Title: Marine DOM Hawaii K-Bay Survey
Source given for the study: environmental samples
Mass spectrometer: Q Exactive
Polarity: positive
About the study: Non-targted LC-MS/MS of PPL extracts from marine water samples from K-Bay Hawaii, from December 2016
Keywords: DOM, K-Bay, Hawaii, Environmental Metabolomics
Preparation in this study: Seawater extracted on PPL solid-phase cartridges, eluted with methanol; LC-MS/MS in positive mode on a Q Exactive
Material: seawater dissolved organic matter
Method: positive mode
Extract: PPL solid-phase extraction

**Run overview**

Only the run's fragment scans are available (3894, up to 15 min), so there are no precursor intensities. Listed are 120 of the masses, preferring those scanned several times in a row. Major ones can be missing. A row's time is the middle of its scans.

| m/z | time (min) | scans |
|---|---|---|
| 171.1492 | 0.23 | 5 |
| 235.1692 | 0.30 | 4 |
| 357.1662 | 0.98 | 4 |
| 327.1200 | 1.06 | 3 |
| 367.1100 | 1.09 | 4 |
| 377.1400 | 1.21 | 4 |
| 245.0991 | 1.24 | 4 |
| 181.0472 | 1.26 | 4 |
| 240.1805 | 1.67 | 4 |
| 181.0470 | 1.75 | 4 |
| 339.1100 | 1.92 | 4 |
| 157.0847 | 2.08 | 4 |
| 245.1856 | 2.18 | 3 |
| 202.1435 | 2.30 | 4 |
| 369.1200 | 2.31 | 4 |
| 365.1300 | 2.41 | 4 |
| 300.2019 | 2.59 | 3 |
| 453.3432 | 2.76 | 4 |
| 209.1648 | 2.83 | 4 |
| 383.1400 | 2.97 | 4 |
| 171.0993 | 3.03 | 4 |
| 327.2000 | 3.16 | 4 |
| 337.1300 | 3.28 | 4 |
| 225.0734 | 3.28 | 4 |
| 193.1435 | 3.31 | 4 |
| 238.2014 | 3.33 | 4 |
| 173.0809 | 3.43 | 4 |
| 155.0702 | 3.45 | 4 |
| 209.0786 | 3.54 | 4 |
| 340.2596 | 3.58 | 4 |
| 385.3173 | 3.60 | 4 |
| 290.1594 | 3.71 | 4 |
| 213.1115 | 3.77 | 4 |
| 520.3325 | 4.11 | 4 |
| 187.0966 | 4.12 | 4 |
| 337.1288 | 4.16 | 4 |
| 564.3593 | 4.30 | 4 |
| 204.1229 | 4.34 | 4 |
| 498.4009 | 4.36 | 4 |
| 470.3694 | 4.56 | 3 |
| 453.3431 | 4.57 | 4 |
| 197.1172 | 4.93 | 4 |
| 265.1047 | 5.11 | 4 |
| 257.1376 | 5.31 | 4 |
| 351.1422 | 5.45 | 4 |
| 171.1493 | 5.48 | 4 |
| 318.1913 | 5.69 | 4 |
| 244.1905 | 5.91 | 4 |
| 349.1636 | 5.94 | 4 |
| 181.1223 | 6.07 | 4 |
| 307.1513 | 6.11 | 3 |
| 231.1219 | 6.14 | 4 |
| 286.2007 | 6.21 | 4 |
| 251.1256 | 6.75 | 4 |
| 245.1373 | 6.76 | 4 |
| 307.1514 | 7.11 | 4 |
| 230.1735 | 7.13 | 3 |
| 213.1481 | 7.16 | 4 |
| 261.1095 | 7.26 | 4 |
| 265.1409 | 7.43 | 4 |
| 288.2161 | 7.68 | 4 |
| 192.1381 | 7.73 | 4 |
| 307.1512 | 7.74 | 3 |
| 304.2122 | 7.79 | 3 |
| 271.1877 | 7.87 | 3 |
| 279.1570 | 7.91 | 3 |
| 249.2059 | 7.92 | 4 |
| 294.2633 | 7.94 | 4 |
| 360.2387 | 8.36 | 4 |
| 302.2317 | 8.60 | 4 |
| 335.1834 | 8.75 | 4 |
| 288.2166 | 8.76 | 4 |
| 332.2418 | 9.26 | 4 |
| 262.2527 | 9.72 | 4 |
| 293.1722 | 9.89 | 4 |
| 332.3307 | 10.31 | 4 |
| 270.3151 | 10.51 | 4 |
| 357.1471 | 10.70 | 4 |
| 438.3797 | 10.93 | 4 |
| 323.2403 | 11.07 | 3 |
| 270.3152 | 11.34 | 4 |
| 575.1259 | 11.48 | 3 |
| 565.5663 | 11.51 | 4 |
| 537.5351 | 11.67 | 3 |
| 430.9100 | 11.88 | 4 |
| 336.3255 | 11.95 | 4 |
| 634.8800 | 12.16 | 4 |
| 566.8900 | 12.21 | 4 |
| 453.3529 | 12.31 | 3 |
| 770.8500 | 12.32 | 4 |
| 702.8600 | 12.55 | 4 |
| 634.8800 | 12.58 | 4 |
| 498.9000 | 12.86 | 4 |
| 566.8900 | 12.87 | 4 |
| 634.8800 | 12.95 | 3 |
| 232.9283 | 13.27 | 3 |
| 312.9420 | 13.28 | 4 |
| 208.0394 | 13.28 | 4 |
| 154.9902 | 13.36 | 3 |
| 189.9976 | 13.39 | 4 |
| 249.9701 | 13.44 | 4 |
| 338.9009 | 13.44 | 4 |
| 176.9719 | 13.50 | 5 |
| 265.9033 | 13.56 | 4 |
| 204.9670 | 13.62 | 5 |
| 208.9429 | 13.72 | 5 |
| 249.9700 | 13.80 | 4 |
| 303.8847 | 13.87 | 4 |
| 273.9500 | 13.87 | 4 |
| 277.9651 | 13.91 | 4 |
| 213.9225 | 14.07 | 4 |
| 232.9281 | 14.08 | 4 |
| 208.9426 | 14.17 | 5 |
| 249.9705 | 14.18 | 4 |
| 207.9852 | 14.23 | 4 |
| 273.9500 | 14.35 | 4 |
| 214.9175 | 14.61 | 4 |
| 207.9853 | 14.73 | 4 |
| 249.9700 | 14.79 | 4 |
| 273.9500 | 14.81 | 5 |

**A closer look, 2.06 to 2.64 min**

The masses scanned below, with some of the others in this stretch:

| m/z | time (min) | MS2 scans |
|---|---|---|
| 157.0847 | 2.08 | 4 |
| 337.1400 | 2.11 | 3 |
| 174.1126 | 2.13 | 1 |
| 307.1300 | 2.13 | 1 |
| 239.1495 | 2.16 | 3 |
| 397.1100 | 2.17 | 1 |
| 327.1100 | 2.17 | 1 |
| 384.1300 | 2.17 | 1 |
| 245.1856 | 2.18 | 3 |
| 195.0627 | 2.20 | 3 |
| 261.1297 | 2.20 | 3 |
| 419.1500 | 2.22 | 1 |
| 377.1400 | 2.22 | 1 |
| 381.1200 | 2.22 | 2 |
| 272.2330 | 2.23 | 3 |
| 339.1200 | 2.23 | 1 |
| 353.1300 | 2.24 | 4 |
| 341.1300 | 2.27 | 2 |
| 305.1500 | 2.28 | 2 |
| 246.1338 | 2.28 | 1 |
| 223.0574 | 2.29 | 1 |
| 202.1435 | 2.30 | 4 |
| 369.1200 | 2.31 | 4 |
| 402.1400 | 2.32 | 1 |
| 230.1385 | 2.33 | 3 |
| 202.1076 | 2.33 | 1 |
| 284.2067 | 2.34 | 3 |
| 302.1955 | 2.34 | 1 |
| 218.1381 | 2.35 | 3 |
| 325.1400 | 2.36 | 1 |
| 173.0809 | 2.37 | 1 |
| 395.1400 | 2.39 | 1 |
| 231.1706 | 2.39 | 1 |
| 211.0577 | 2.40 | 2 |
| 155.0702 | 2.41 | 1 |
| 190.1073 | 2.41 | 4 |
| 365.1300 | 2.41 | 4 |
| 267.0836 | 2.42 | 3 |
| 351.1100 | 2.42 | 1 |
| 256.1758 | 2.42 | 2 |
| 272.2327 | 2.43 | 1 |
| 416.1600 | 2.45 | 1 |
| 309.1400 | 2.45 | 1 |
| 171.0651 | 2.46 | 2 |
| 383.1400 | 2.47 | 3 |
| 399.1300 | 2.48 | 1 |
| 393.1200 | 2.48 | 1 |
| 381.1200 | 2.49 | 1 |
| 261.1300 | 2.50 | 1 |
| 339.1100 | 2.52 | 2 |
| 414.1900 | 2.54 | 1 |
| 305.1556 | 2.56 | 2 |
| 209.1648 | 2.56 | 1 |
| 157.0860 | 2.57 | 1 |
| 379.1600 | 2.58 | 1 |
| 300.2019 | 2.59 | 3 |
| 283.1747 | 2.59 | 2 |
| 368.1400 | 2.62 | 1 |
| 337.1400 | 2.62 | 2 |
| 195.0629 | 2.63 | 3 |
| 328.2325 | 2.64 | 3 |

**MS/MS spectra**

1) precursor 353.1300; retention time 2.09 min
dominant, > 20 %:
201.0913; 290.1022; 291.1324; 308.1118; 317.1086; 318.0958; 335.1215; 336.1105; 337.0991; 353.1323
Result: Best ion formula, uncertain: C17H19F2N2O4+. A better scan would help confirm this. Estimated probability 0.66.
Fragment ions: 353.1323 C17H19F2N2O4+ (precursor); 337.0991 C16H15F2N2O4+; 335.1215 C17H17F2N2O3+; 318.0958 C17H14F2NO3+; 317.1086 C17H15F2N2O2+; 291.1324 C15H19N2O4+

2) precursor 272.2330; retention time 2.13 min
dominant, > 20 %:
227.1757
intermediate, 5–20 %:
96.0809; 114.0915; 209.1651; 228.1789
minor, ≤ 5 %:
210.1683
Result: Precursor loses C2H7N to 227.1757. Formula candidates: C14H30N3O2+, score 0.58. If right, neutral C14H29N3O2, [M+H]+. If C14H30N3O2+: assigned ions: 227.1757 C12H23N2O2+, 209.1651 C12H21N2O+, 114.0915 C6H12NO+, 96.0809 C6H10N+. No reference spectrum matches.

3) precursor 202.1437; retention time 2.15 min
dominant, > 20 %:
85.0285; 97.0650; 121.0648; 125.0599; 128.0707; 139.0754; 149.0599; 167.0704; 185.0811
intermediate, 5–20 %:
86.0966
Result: Best ion formula, uncertain: C10H20NO3+. Estimated probability 0.72.
Fragment ions: 139.0754 C8H11O2+; 128.0707 C6H10NO2+; 125.0599 C7H9O2+; 121.0648 C8H9O+; 97.0650 C6H9O+; 86.0966 C5H12N+; 85.0285 C4H5O2+

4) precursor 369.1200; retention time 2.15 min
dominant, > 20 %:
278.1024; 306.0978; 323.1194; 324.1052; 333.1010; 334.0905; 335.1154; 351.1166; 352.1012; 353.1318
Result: Reads as metal adduct ion. Estimated probability 0.52.

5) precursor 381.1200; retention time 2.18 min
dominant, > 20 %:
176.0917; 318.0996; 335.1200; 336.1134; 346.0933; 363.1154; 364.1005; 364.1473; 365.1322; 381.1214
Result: Formula: undetermined. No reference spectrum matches.

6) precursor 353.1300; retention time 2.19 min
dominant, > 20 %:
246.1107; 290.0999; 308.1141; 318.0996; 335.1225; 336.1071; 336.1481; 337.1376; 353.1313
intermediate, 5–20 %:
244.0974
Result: Best ion formula, uncertain: C17H19F2N2O4+. A better scan would help confirm this.

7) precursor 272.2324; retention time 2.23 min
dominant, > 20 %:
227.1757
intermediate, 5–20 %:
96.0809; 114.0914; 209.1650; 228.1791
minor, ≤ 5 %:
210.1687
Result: Precursor loses C2H7N to 227.1757. Low-mass fragments fit 96.0809 C6H10N+. Formula candidates: C14H30N3O2+, score 0.17. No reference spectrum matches.

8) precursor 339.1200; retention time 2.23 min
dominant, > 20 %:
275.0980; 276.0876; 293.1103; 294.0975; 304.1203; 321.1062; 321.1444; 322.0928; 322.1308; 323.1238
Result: Precursor loses NH3 to 322.0928, CH3NO to 294.0975. Formula: undetermined. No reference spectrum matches.

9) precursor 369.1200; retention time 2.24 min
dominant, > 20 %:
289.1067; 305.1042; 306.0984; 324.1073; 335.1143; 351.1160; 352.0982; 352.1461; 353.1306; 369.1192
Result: Precursor loses CH2O2 + H2O to 305.1042. Formula: undetermined. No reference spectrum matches.

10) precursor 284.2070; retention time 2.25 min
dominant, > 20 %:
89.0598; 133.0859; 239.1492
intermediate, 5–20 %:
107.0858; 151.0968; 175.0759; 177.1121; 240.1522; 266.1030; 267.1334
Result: Ion C12H30NO6+, likely [M+NH4]+ of C12H26O6; structure open. Estimated probability 0.90.
Fragment ions: 239.1492 C10H23O6+; 151.0968 C6H15O4+; 133.0859 C6H13O3+; 107.0858 C8H11+; 89.0598 C4H9O2+

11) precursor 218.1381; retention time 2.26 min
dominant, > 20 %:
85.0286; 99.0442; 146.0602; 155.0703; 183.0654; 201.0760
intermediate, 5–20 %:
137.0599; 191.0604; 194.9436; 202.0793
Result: Best ion formula, uncertain: C10H20NO4+. A better scan would help confirm this.

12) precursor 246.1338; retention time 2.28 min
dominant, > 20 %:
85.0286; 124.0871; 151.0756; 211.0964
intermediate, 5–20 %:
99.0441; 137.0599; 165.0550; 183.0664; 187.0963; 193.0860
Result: Best ion formula, uncertain: C11H20NO5+. Estimated probability 0.59.
Fragment ions: 211.0964 C11H15O4+; 193.0860 C11H13O3+; 187.0963 C9H15O4+; 183.0664 C9H11O4+; 165.0550 C9H9O3+; 151.0756 C9H11O2+; 137.0599 C8H9O2+; 99.0441 C5H7O2+; 85.0286 C4H5O2+

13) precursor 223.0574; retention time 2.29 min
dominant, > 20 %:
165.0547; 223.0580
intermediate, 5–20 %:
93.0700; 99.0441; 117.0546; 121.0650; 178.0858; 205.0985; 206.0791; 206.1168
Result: Low-mass fragments fit 121.0650 C8H9O+, 117.0546 C5H9O3+, 93.0700 C7H9+. Formula: undetermined. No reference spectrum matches.

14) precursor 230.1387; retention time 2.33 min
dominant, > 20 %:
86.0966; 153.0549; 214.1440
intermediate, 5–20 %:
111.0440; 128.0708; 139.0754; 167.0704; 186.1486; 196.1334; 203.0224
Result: Ion formula C11H20NO4+; adduct and structure open. Estimated probability 0.99.
Fragment ions: 186.1486 C10H20NO2+; 167.0704 C9H11O3+; 153.0549 C8H9O3+; 139.0754 C8H11O2+; 128.0708 C6H10NO2+; 111.0440 C6H7O2+; 86.0966 C5H12N+

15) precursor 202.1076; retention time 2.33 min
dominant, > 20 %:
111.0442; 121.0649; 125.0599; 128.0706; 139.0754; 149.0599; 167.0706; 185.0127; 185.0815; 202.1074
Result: Ion formula C9H16NO4+; adduct and structure open. Estimated probability 0.99.
Fragment ions: 202.1074 C9H16NO4+ (precursor); 185.0815 C9H13O4+; 167.0706 C9H11O3+; 149.0599 C9H9O2+; 139.0754 C8H11O2+; 128.0706 C6H10NO2+; 125.0599 C7H9O2+; 121.0649 C8H9O+; 111.0442 C6H7O2+

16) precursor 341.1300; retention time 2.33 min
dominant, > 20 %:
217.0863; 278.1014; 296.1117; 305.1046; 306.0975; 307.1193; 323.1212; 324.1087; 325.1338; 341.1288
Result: Reads as metal adduct ion. Estimated probability 0.65.

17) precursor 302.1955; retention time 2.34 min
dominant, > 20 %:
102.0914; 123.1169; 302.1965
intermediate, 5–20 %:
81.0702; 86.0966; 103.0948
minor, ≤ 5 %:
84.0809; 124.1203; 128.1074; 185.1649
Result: [M+H]+ of C15H27NO5; best candidate, uncertain: CC1(C)CC(OC(=O)CCC(=O)O)CC(C)(C)N1CCO. Estimated probability 0.65.
Candidates for C15H27NO5 [M+H]+, with the chance of each: CC1(C)CC(OC(=O)CCC(=O)O)CC(C)(C)N1CCO: 0.65; CC1(C)CC(O)CC(C)(C)N1CCOC(=O)CCC(=O)O: 0.05; CCON1C(C)(C)CC(OC(=O)CCC(=O)O)CC1(C)C: 0.04; CC(O)N1C(C)(C)CC(OC(=O)CCC(=O)O)CC1(C)C: 0.03; something else: 0.23
Fragment ions: 302.1965 C15H28NO5+ (precursor); 123.1169 C9H15+; 102.0914 C5H12NO+; 86.0966 C5H12N+; 84.0809 C5H10N+; 81.0702 C6H9+

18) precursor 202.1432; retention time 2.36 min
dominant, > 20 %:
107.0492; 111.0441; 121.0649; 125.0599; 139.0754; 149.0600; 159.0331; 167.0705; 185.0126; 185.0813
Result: Best ion formula, uncertain: C10H20NO3+. Estimated probability 0.72.
Fragment ions: 139.0754 C8H11O2+; 125.0599 C7H9O2+; 121.0649 C8H9O+; 111.0441 C6H7O2+; 107.0492 C7H7O+

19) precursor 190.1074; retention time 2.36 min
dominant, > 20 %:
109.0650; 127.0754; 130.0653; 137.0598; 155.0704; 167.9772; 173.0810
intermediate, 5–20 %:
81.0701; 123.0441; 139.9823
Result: Ion C8H16NO4+, likely [M+NH4]+ of C8H12O4; structure open. Estimated probability 0.93.
Fragment ions: 173.0810 C8H13O4+; 155.0704 C8H11O3+; 137.0598 C8H9O2+; 127.0754 C7H11O2+; 123.0441 C7H7O2+; 109.0650 C7H9O+; 81.0701 C6H9+

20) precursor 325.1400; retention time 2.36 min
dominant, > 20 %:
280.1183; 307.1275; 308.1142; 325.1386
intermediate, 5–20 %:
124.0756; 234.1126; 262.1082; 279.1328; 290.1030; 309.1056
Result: Ion C15H21N2O6+, likely [M+H]+ of C15H20N2O6; structure open. Estimated probability 0.79.
Fragment ions: 325.1386 C15H21N2O6+ (precursor); 308.1142 C15H18NO6+; 307.1275 C15H19N2O5+; 290.1030 C15H16NO5+; 280.1183 C14H18NO5+; 279.1328 C14H19N2O4+; 262.1082 C14H16NO4+; 234.1126 C13H16NO3+; 124.0756 C7H10NO+

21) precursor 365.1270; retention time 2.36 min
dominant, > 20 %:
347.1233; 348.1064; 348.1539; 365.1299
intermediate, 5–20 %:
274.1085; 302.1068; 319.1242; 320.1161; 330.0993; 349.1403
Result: Formula: undetermined. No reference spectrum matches.

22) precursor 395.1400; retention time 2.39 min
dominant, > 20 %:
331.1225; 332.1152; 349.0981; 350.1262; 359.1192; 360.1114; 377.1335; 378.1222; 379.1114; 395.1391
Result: Reads as calcium adduct ion (CaC13H29N3O6S+). A better scan would help confirm this. Estimated probability 0.63.

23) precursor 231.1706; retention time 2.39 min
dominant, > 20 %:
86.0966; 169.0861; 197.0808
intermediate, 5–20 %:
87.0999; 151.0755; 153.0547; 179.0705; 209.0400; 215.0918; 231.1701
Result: Ion C11H23N2O3+, likely [M+H]+ of C11H22N2O3; structure open. Estimated probability 0.84. Likely class: Carboxylic acids and derivatives.
Fragment ions: 231.1701 C11H23N2O3+ (precursor); 86.0966 C5H12N+

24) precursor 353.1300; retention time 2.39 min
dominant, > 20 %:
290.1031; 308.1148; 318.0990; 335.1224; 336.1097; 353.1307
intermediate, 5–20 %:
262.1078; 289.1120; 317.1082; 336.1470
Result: Best ion formula, uncertain: C17H19F2N2O4+. A better scan would help confirm this. Estimated probability 0.62.
Fragment ions: 353.1307 C17H19F2N2O4+ (precursor); 335.1224 C17H17F2N2O3+; 317.1082 C17H15F2N2O2+; 262.1078 C14H16NO4+

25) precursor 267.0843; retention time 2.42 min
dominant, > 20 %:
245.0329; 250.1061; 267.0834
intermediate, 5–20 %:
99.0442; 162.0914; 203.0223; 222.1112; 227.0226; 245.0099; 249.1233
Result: Best ion formula, uncertain: C11H16NaO6+. This ion alone may not settle the call.

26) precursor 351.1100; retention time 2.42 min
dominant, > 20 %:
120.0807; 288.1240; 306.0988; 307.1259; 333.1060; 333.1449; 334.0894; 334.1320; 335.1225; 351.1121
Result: Best ion formula, uncertain: C15H16FN4O5+.

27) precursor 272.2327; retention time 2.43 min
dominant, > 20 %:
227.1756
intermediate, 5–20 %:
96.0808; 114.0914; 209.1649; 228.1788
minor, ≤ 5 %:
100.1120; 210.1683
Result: Precursor loses C2H7N to 227.1756. Formula candidates: C14H30N3O2+, score 0.51. If right, neutral C14H29N3O2, [M+H]+. If C14H30N3O2+: fragments: 227.1756 C12H23N2O2+, 209.1649 C12H21N2O+, 114.0914 C6H12NO+, 96.0808 C6H10N+. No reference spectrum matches.

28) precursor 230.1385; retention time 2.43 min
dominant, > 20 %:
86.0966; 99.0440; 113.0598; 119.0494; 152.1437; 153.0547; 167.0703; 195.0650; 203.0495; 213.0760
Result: Ion formula C11H20NO4+; adduct and structure open. Estimated probability 0.99.
Fragment ions: 167.0703 C9H11O3+; 153.0547 C8H9O3+; 152.1437 C10H18N+; 119.0494 C8H7O+; 113.0598 C6H9O2+; 99.0440 C5H7O2+

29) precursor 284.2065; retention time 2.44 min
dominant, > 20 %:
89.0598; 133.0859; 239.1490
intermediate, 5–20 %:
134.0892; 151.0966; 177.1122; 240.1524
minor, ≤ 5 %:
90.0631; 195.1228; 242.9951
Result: [M+NH4]+ of C12H26O6; best candidate, uncertain: 3,6,9,12,15-Pentaoxaheptadecan-1-ol, CCOCCOCCOCCOCCOCCO. Estimated probability 0.55. Likely class: Organooxygen compounds.
Candidates for C12H26O6 [M+NH4]+, with the chance of each: 3,6,9,12,15-Pentaoxaheptadecan-1-ol, CCOCCOCCOCCOCCOCCO: 0.55; something else: 0.45
Fragment ions: 239.1490 C10H23O6+; 195.1228 C8H19O5+; 151.0966 C6H15O4+; 133.0859 C6H13O3+; 89.0598 C4H9O2+

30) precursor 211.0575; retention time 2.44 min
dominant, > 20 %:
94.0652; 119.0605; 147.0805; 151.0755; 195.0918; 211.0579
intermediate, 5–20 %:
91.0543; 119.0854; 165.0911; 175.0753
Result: Low-mass fragments fit 119.0605 C7H7N2+. Formula: undetermined. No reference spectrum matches.

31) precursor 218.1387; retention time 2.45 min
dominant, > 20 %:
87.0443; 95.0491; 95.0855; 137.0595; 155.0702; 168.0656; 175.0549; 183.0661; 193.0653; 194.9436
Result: Best ion formula, uncertain: C10H20NO4+. Estimated probability 0.83.
Fragment ions: 155.0702 C8H11O3+; 137.0595 C8H9O2+; 95.0855 C7H11+; 95.0491 C6H7O+; 87.0443 C4H7O2+

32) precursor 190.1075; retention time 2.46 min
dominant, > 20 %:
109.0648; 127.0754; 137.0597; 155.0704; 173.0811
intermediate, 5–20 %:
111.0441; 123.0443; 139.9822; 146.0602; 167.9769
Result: Ion formula C8H16NO4+; adduct and structure open. Estimated probability 1.00.
Fragment ions: 173.0811 C8H13O4+; 155.0704 C8H11O3+; 137.0597 C8H9O2+; 127.0754 C7H11O2+; 123.0443 C7H7O2+; 111.0441 C6H7O2+; 109.0648 C7H9O+

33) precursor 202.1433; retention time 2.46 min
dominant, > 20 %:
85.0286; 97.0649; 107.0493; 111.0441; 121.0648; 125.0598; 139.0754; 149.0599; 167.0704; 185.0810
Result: Best ion formula, uncertain: C10H20NO3+. Estimated probability 0.72.
Fragment ions: 139.0754 C8H11O2+; 125.0598 C7H9O2+; 121.0648 C8H9O+; 111.0441 C6H7O2+; 107.0493 C7H7O+; 97.0649 C6H9O+; 85.0286 C4H5O2+

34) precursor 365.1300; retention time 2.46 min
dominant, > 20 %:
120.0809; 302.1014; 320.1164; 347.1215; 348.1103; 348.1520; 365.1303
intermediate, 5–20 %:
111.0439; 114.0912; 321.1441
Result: Low-mass fragments fit 120.0809 C8H10N+. Formula: undetermined. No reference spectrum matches.

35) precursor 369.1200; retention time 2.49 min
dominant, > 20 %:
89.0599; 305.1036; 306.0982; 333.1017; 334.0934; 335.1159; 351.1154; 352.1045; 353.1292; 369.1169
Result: Reads as metal adduct ion. Estimated probability 0.52.

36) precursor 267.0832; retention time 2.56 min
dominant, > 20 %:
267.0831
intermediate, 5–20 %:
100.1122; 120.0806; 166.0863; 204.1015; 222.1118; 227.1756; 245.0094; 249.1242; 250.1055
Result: Low-mass fragments fit 120.0806 C8H10N+. Formula: undetermined. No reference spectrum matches.

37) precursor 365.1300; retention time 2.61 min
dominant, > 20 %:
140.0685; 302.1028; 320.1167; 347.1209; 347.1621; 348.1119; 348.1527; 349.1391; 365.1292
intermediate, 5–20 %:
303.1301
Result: Precursor loses H2O to 347.1209. Formula: undetermined. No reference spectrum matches.

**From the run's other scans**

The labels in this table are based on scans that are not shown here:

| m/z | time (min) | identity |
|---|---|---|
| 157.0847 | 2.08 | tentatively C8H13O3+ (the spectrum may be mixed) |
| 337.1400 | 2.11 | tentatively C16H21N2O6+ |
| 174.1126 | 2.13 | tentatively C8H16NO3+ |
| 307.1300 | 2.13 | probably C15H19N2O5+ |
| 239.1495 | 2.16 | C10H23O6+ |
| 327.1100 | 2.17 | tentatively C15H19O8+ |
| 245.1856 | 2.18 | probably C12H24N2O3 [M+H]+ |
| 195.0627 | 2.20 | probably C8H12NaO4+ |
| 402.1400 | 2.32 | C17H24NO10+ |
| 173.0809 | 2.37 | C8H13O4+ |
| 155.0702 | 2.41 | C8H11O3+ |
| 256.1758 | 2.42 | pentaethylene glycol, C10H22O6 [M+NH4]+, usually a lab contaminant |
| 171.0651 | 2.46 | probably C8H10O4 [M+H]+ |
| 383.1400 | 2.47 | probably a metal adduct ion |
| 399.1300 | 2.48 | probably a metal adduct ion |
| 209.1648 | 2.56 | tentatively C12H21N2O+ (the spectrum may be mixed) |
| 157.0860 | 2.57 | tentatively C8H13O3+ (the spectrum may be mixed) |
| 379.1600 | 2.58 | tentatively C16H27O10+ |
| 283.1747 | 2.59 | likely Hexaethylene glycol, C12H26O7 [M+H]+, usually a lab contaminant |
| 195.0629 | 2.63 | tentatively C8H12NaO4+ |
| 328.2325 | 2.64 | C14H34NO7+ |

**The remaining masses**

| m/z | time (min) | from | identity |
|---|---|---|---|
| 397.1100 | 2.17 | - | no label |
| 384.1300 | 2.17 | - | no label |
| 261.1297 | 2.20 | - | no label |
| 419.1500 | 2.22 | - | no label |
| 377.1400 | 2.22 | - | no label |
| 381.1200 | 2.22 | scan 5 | no label |
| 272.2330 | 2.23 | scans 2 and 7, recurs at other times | no label (perhaps background, or a peak's tail) |
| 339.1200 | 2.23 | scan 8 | no label |
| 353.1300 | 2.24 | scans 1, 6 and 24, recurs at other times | tentatively C17H19F2N2O4+ (perhaps background, or a peak's tail) |
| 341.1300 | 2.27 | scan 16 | probably a metal adduct ion |
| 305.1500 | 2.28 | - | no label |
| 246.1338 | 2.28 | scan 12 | tentatively C11H20NO5+ |
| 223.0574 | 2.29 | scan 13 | no label |
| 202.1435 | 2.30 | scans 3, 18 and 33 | tentatively C10H20NO3+ |
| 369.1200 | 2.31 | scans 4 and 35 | probably a metal adduct ion |
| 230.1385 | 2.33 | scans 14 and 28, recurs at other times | C11H20NO4+ (perhaps background, or a peak's tail) |
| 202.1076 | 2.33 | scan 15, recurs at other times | C9H16NO4+ (perhaps background, or a peak's tail) |
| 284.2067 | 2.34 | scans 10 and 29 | tentatively 3,6,9,12,15-Pentaoxaheptadecan-1-ol, C12H26O6 [M+NH4]+, usually a lab contaminant |
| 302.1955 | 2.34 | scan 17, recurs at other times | tentatively CC1(C)CC(OC(=O)CCC(=O)O)CC(C)(C)N1CCO, C15H27NO5 [M+H]+, usually a lab contaminant (perhaps background, or a peak's tail) |
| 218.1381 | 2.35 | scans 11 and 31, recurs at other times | tentatively C10H20NO4+ (perhaps background, or a peak's tail) |
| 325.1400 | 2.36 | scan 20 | probably C15H20N2O6 [M+H]+ |
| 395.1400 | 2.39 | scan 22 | probably a calcium adduct ion |
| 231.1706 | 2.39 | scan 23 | probably C11H22N2O3 [M+H]+ |
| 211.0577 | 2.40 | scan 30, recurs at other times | no label (perhaps background, or a peak's tail) |
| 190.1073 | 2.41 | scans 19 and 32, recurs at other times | probably C8H12O4 [M+NH4]+ (perhaps background, or a peak's tail) |
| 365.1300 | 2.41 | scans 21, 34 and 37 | no label |
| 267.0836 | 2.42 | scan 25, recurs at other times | tentatively C11H16NaO6+ (perhaps background, or a peak's tail) |
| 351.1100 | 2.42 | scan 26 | tentatively C15H16FN4O5+ |
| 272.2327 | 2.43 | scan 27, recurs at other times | no label (perhaps background, or a peak's tail) |
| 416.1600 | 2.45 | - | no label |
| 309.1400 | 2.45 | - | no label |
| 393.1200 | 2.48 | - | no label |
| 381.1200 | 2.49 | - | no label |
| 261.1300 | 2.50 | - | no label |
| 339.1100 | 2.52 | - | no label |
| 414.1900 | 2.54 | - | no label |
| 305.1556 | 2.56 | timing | probably [M+Na]+ of the molecule that gives 283.1747 (likely Hexaethylene glycol), usually a lab contaminant |
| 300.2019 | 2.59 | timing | probably [M+NH4]+ of the molecule that gives 283.1747 (likely Hexaethylene glycol), usually a lab contaminant |
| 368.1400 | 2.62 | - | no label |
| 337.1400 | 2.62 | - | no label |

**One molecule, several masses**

- At 2.59 min, 3 masses probably come from one molecule, likely Hexaethylene glycol (C12H26O7), usually a lab contaminant: 283.1747 [M+H]+, 305.1556 [M+Na]+ and 300.2019 [M+NH4]+.